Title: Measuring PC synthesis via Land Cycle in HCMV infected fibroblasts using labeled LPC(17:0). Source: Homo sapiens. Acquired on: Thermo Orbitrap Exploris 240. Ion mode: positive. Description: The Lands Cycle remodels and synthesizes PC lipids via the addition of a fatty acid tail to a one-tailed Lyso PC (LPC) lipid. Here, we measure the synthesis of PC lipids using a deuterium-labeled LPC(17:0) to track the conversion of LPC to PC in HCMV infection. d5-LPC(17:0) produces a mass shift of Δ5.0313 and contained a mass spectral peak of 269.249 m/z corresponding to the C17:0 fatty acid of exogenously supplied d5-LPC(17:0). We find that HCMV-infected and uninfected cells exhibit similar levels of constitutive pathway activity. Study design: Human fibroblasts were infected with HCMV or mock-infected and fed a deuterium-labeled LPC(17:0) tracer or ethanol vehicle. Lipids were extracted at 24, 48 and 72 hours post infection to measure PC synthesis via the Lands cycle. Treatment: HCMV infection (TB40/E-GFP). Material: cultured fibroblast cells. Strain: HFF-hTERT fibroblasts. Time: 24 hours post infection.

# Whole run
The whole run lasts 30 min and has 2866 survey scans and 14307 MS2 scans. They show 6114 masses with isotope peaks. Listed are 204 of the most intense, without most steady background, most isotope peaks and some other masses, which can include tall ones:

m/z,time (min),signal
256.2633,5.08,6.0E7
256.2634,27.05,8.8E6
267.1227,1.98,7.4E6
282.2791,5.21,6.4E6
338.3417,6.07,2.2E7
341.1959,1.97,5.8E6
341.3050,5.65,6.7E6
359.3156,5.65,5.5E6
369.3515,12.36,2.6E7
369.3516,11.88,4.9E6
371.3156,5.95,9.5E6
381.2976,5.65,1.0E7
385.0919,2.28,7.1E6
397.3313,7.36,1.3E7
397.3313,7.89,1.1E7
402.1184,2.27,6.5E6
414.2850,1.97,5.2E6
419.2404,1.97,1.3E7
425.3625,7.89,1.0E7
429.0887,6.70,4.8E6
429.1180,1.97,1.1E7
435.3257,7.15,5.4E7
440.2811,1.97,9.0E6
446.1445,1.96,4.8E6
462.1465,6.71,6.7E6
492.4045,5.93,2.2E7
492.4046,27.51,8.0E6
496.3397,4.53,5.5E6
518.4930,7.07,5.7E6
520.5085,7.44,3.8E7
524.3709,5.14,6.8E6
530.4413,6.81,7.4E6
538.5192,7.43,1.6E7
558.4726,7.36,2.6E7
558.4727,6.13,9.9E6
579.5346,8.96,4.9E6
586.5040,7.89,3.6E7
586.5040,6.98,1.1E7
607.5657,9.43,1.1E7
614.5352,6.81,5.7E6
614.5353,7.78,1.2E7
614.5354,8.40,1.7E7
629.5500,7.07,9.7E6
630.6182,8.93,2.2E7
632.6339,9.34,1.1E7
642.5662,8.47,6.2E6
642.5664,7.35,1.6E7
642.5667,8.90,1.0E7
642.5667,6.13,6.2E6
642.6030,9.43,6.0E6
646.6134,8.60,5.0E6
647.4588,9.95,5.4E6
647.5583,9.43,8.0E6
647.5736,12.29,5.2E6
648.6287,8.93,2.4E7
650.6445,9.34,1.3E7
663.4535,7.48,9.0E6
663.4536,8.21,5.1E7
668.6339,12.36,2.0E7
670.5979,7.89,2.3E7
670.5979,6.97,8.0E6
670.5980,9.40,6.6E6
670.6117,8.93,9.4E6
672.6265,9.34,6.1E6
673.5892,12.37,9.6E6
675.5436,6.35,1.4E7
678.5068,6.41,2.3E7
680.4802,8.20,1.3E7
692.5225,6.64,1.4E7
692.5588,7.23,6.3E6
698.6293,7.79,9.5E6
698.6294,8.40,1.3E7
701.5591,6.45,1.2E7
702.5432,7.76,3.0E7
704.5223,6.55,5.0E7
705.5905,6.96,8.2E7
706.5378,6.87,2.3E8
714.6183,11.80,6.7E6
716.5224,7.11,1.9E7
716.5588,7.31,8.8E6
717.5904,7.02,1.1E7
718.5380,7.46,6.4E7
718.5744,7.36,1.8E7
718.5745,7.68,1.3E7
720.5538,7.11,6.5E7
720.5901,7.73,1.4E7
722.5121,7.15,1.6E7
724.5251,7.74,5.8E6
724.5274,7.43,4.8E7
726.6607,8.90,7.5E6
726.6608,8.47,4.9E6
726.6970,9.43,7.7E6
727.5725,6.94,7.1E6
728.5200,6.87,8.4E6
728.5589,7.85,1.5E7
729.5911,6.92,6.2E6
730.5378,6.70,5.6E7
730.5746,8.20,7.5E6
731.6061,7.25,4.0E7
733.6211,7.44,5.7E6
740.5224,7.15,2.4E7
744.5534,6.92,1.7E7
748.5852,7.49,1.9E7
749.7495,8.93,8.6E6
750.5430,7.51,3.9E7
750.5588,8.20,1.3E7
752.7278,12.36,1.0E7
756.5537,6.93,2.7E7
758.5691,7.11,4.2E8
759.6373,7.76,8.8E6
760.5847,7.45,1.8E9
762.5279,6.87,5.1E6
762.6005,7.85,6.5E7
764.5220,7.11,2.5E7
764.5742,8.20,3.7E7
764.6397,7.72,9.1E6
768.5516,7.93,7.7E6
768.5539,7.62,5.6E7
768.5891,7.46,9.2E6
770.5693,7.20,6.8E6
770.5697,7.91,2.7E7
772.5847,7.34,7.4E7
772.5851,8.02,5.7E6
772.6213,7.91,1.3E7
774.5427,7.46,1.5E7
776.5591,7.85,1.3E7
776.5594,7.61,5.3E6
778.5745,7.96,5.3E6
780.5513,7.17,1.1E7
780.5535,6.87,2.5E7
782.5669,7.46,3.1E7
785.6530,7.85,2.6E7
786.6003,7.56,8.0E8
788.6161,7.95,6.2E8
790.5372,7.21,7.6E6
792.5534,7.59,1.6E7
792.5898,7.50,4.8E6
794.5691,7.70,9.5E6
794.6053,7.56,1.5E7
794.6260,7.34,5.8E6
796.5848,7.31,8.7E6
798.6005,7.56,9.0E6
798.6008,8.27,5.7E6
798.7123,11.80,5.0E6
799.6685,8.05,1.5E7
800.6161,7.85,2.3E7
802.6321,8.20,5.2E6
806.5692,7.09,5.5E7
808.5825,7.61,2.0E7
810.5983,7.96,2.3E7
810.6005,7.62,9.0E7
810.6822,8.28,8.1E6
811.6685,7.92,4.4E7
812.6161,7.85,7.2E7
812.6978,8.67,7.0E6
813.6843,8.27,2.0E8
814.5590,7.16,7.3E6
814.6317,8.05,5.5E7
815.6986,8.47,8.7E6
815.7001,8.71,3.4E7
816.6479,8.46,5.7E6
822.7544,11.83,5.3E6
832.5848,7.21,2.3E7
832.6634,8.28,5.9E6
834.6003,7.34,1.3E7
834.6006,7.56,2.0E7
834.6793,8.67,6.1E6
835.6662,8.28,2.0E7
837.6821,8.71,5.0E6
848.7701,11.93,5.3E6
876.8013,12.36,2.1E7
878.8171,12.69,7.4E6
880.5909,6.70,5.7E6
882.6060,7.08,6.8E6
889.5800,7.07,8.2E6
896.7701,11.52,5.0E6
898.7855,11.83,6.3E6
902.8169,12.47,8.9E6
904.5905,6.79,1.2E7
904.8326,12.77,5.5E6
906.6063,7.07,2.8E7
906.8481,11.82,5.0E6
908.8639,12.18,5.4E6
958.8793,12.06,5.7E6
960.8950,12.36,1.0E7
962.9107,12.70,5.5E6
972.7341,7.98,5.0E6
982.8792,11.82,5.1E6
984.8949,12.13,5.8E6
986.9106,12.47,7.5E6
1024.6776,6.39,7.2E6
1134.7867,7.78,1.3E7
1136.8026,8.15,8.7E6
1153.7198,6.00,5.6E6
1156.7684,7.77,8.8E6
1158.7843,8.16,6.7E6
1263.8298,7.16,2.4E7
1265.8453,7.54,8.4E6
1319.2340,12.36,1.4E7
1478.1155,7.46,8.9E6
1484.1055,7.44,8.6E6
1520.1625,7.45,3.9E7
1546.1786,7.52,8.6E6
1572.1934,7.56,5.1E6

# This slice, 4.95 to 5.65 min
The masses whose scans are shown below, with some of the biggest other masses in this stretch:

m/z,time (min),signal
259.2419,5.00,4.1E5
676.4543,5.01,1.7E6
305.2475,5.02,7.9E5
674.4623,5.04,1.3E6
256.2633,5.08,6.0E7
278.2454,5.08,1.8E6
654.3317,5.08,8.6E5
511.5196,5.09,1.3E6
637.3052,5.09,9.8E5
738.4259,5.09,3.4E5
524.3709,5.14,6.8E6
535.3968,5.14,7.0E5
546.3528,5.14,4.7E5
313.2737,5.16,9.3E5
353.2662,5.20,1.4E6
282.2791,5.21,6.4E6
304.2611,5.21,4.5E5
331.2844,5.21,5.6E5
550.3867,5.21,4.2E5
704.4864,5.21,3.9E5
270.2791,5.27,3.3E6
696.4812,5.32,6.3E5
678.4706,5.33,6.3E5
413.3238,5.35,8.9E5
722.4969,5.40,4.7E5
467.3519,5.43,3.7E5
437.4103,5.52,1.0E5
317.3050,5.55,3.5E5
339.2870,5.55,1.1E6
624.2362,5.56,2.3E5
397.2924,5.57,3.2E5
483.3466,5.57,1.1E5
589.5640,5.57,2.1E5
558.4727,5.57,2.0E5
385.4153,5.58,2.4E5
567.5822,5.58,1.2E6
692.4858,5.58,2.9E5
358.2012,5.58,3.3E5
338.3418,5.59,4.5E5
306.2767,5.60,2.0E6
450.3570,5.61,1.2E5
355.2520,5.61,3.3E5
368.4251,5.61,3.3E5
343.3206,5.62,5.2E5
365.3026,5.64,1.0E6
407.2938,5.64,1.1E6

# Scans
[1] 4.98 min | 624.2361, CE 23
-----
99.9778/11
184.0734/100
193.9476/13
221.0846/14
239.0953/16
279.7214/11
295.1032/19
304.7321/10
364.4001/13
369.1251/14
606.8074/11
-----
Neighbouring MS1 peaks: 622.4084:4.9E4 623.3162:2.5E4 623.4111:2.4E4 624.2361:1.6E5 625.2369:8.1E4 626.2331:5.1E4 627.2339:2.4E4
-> Formula candidates: C30H37F3N3O6S+ 0.19.

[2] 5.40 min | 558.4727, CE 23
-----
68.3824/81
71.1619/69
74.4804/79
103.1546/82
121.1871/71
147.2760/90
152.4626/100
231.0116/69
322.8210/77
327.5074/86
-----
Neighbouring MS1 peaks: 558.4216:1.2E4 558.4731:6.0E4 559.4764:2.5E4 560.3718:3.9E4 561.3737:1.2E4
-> The ion is C32H64NO6+. This scan alone may not settle the call. Much of the strong signal is not assigned to this ion.

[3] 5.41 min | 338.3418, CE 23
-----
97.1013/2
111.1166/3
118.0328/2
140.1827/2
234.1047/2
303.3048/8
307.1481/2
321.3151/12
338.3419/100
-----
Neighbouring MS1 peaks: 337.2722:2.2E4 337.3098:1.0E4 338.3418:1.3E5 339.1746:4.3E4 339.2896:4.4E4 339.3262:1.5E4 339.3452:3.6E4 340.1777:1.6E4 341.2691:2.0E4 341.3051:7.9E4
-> The ion is C22H44NO+. Confidence 1.00.
Peak assignments: 97.1013 C7H13+; 111.1166 C8H15+; 303.3048 C22H39+ (loss of H2O + NH3); 321.3151 C22H41O+ (loss of NH3); 338.3419 precursor

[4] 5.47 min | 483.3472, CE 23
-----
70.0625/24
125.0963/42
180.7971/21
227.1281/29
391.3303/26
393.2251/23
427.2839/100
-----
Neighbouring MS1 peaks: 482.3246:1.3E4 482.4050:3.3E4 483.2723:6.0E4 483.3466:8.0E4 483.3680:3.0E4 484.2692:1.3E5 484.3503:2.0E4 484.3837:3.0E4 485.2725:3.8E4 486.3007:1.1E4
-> Precursor loses C4H8 to 427.2839. Formula candidates: C31H47O4+ 0.67. The first would be C31H46O4 as [M+H]+. If C31H47O4+: fragments: 427.2839 C27H39O4+, 227.1281 C12H19O4+, 125.0963 C8H13O+. The spectrum may be mixed.

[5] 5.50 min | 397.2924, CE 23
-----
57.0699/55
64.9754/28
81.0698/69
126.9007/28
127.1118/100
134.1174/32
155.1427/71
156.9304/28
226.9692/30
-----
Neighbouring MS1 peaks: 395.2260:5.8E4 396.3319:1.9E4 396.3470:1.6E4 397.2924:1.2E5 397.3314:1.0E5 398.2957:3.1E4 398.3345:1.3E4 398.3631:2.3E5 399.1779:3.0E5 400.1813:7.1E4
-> Best ion formula, uncertain: C23H41O5+. Confidence 0.73.
Peak assignments: 57.0699 C4H9+; 81.0698 C6H9+; 127.1118 C8H15O+; 155.1427 C10H19O+

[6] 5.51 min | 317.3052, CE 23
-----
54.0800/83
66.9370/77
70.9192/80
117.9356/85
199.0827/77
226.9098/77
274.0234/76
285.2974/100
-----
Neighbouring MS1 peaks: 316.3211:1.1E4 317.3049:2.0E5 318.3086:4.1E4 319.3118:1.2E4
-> Best ion formula, uncertain: C19H41O3+. Much of the strong signal is not assigned to this ion.

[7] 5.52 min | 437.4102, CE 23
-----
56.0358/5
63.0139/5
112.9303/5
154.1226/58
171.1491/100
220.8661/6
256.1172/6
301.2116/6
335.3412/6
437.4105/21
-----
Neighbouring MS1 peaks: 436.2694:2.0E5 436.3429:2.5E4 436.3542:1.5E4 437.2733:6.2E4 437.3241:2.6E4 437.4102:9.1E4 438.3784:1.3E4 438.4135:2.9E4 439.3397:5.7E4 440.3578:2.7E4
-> Best ion formula, uncertain: C27H53N2O2+. Confidence 0.64.
Peak assignments: 154.1226 C9H16NO+; 171.1491 C9H19N2O+; 335.3412 C22H43N2+ (loss of C5H10O2); 437.4105 precursor

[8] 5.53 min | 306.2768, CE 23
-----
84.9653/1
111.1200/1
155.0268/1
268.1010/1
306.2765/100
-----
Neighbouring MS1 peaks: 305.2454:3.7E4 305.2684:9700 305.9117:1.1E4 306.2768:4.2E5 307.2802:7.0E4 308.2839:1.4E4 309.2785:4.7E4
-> The ion is C18H37NNaO+. Another ion of the same compound would help confirm this.

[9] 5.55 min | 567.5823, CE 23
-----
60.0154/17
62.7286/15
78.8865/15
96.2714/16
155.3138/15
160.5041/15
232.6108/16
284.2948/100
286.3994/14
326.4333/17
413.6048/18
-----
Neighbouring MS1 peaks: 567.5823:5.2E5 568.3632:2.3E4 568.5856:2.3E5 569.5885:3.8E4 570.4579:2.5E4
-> The ion is C36H75N2O2+. Much of the strong signal is not assigned to this ion.

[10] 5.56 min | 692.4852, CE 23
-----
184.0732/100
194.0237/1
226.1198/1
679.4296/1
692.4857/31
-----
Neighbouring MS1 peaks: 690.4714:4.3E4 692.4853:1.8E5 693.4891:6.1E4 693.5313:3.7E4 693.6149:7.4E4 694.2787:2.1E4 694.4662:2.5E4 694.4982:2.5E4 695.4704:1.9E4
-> Best ion formula, uncertain: C36H71NO9P+. Confidence 0.83. Likely class: Glycerophospholipids.
Peak assignments: 184.0732 C5H15NO4P+; 692.4857 precursor

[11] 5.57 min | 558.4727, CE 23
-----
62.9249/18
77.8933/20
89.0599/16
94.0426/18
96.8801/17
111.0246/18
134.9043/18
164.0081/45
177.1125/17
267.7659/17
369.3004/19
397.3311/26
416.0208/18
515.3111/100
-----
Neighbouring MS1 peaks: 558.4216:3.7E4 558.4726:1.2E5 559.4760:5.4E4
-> Best ion formula, uncertain: C32H64NO6+. Much of the strong signal is not assigned to this ion.

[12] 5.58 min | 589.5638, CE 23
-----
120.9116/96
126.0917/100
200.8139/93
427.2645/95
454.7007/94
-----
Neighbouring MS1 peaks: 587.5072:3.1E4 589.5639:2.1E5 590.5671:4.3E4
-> Best ion formula, uncertain: C36H74N2NaO2+. Another ion of the same compound would help confirm this. Much of the strong signal is not assigned to this ion.

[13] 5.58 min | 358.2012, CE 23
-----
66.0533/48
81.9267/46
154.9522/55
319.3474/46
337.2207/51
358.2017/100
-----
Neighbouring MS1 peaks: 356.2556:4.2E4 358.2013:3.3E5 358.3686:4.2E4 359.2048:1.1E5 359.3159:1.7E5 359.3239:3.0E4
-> Best ion formula, uncertain: C21H28NO4+.

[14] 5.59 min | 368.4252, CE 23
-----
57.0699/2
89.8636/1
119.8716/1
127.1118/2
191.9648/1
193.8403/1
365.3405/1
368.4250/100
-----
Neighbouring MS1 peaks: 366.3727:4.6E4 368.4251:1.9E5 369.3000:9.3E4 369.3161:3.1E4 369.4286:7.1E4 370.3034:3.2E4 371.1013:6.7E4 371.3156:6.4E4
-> Best ion formula, uncertain: C25H54N+. This scan alone may not settle the call.

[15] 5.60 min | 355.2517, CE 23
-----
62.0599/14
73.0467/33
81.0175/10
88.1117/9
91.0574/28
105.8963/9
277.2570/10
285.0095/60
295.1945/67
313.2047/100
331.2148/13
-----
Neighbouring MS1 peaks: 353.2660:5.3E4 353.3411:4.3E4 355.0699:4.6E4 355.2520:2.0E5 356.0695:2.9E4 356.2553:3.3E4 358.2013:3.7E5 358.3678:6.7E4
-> Precursor loses C3H6 to 313.2047.

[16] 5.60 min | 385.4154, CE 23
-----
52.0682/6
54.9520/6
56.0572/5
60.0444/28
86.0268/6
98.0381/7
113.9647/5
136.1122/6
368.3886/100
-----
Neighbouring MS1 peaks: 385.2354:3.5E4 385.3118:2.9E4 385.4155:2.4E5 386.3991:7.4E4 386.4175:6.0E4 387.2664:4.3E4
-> Best ion formula, uncertain: C24H53N2O+. Confidence 0.78.
Peak assignments: 60.0444 C2H6NO+; 368.3886 C24H50NO+ (loss of NH3)
Ranked candidates for C24H52N2O [M+H]+: 11% N'-(3-octadecoxypropyl)propane-1,3-diamine, CCCCCCCCCCCCCCCCCCOCCCNCCCN; 3% 2-(octadecoxymethyl)pentane-1,5-diamine, CCCCCCCCCCCCCCCCCCOCC(CN)CCCN; 86% other

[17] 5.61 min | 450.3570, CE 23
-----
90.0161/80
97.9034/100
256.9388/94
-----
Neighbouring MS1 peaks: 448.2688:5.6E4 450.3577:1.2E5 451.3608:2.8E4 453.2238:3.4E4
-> Best ion formula, uncertain: C27H48NO4+. This scan alone may not settle the call.

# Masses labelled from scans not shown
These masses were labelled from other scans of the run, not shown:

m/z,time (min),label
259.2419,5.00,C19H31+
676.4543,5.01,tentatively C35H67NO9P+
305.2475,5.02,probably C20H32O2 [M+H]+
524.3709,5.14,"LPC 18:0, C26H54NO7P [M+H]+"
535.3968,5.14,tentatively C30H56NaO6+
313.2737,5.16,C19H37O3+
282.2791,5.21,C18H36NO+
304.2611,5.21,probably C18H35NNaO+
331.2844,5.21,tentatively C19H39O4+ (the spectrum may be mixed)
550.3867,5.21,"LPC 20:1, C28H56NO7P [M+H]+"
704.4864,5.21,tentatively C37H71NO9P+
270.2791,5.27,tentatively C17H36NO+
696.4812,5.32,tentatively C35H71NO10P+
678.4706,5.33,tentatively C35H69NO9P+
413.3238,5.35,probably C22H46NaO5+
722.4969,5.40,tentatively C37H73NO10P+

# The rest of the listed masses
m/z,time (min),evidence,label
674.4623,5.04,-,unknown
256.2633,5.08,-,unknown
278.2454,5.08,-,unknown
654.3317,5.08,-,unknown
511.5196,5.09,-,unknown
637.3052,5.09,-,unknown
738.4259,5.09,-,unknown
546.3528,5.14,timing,probably [M+Na]+ of the molecule that gives 524.3709 (LPC 18:0)
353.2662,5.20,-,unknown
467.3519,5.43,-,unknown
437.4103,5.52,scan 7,tentatively C27H53N2O2+
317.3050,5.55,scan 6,tentatively C19H41O3+ (the spectrum may be mixed)
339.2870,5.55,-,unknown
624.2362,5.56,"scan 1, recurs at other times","unknown (perhaps background, or a peak's tail)"
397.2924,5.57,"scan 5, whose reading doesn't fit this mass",unknown
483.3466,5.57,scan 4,unknown
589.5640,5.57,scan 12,tentatively C36H74N2NaO2+ (the spectrum may be mixed)
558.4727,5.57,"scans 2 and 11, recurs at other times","probably C32H64NO6+ (the spectrum may be mixed) (perhaps background, or a peak's tail)"
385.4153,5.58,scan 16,tentatively C24H53N2O+
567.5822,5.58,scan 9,probably C36H75N2O2+ (the spectrum may be mixed)
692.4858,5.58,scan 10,tentatively C36H71NO9P+
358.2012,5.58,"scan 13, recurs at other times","tentatively C21H28NO4+ (perhaps background, or a peak's tail)"
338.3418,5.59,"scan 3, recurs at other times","C22H44NO+ (perhaps background, or a peak's tail)"
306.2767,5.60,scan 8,probably C18H37NNaO+
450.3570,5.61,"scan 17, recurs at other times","tentatively C27H48NO4+ (perhaps background, or a peak's tail)"
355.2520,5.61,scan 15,unknown
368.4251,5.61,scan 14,tentatively C25H54N+
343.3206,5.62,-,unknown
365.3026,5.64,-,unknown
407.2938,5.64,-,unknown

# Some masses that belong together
- At 5.14 min, 2 masses probably come from one molecule, LPC 18:0 (C26H54NO7P): 524.3709 [M+H]+ and 546.3528 [M+Na]+.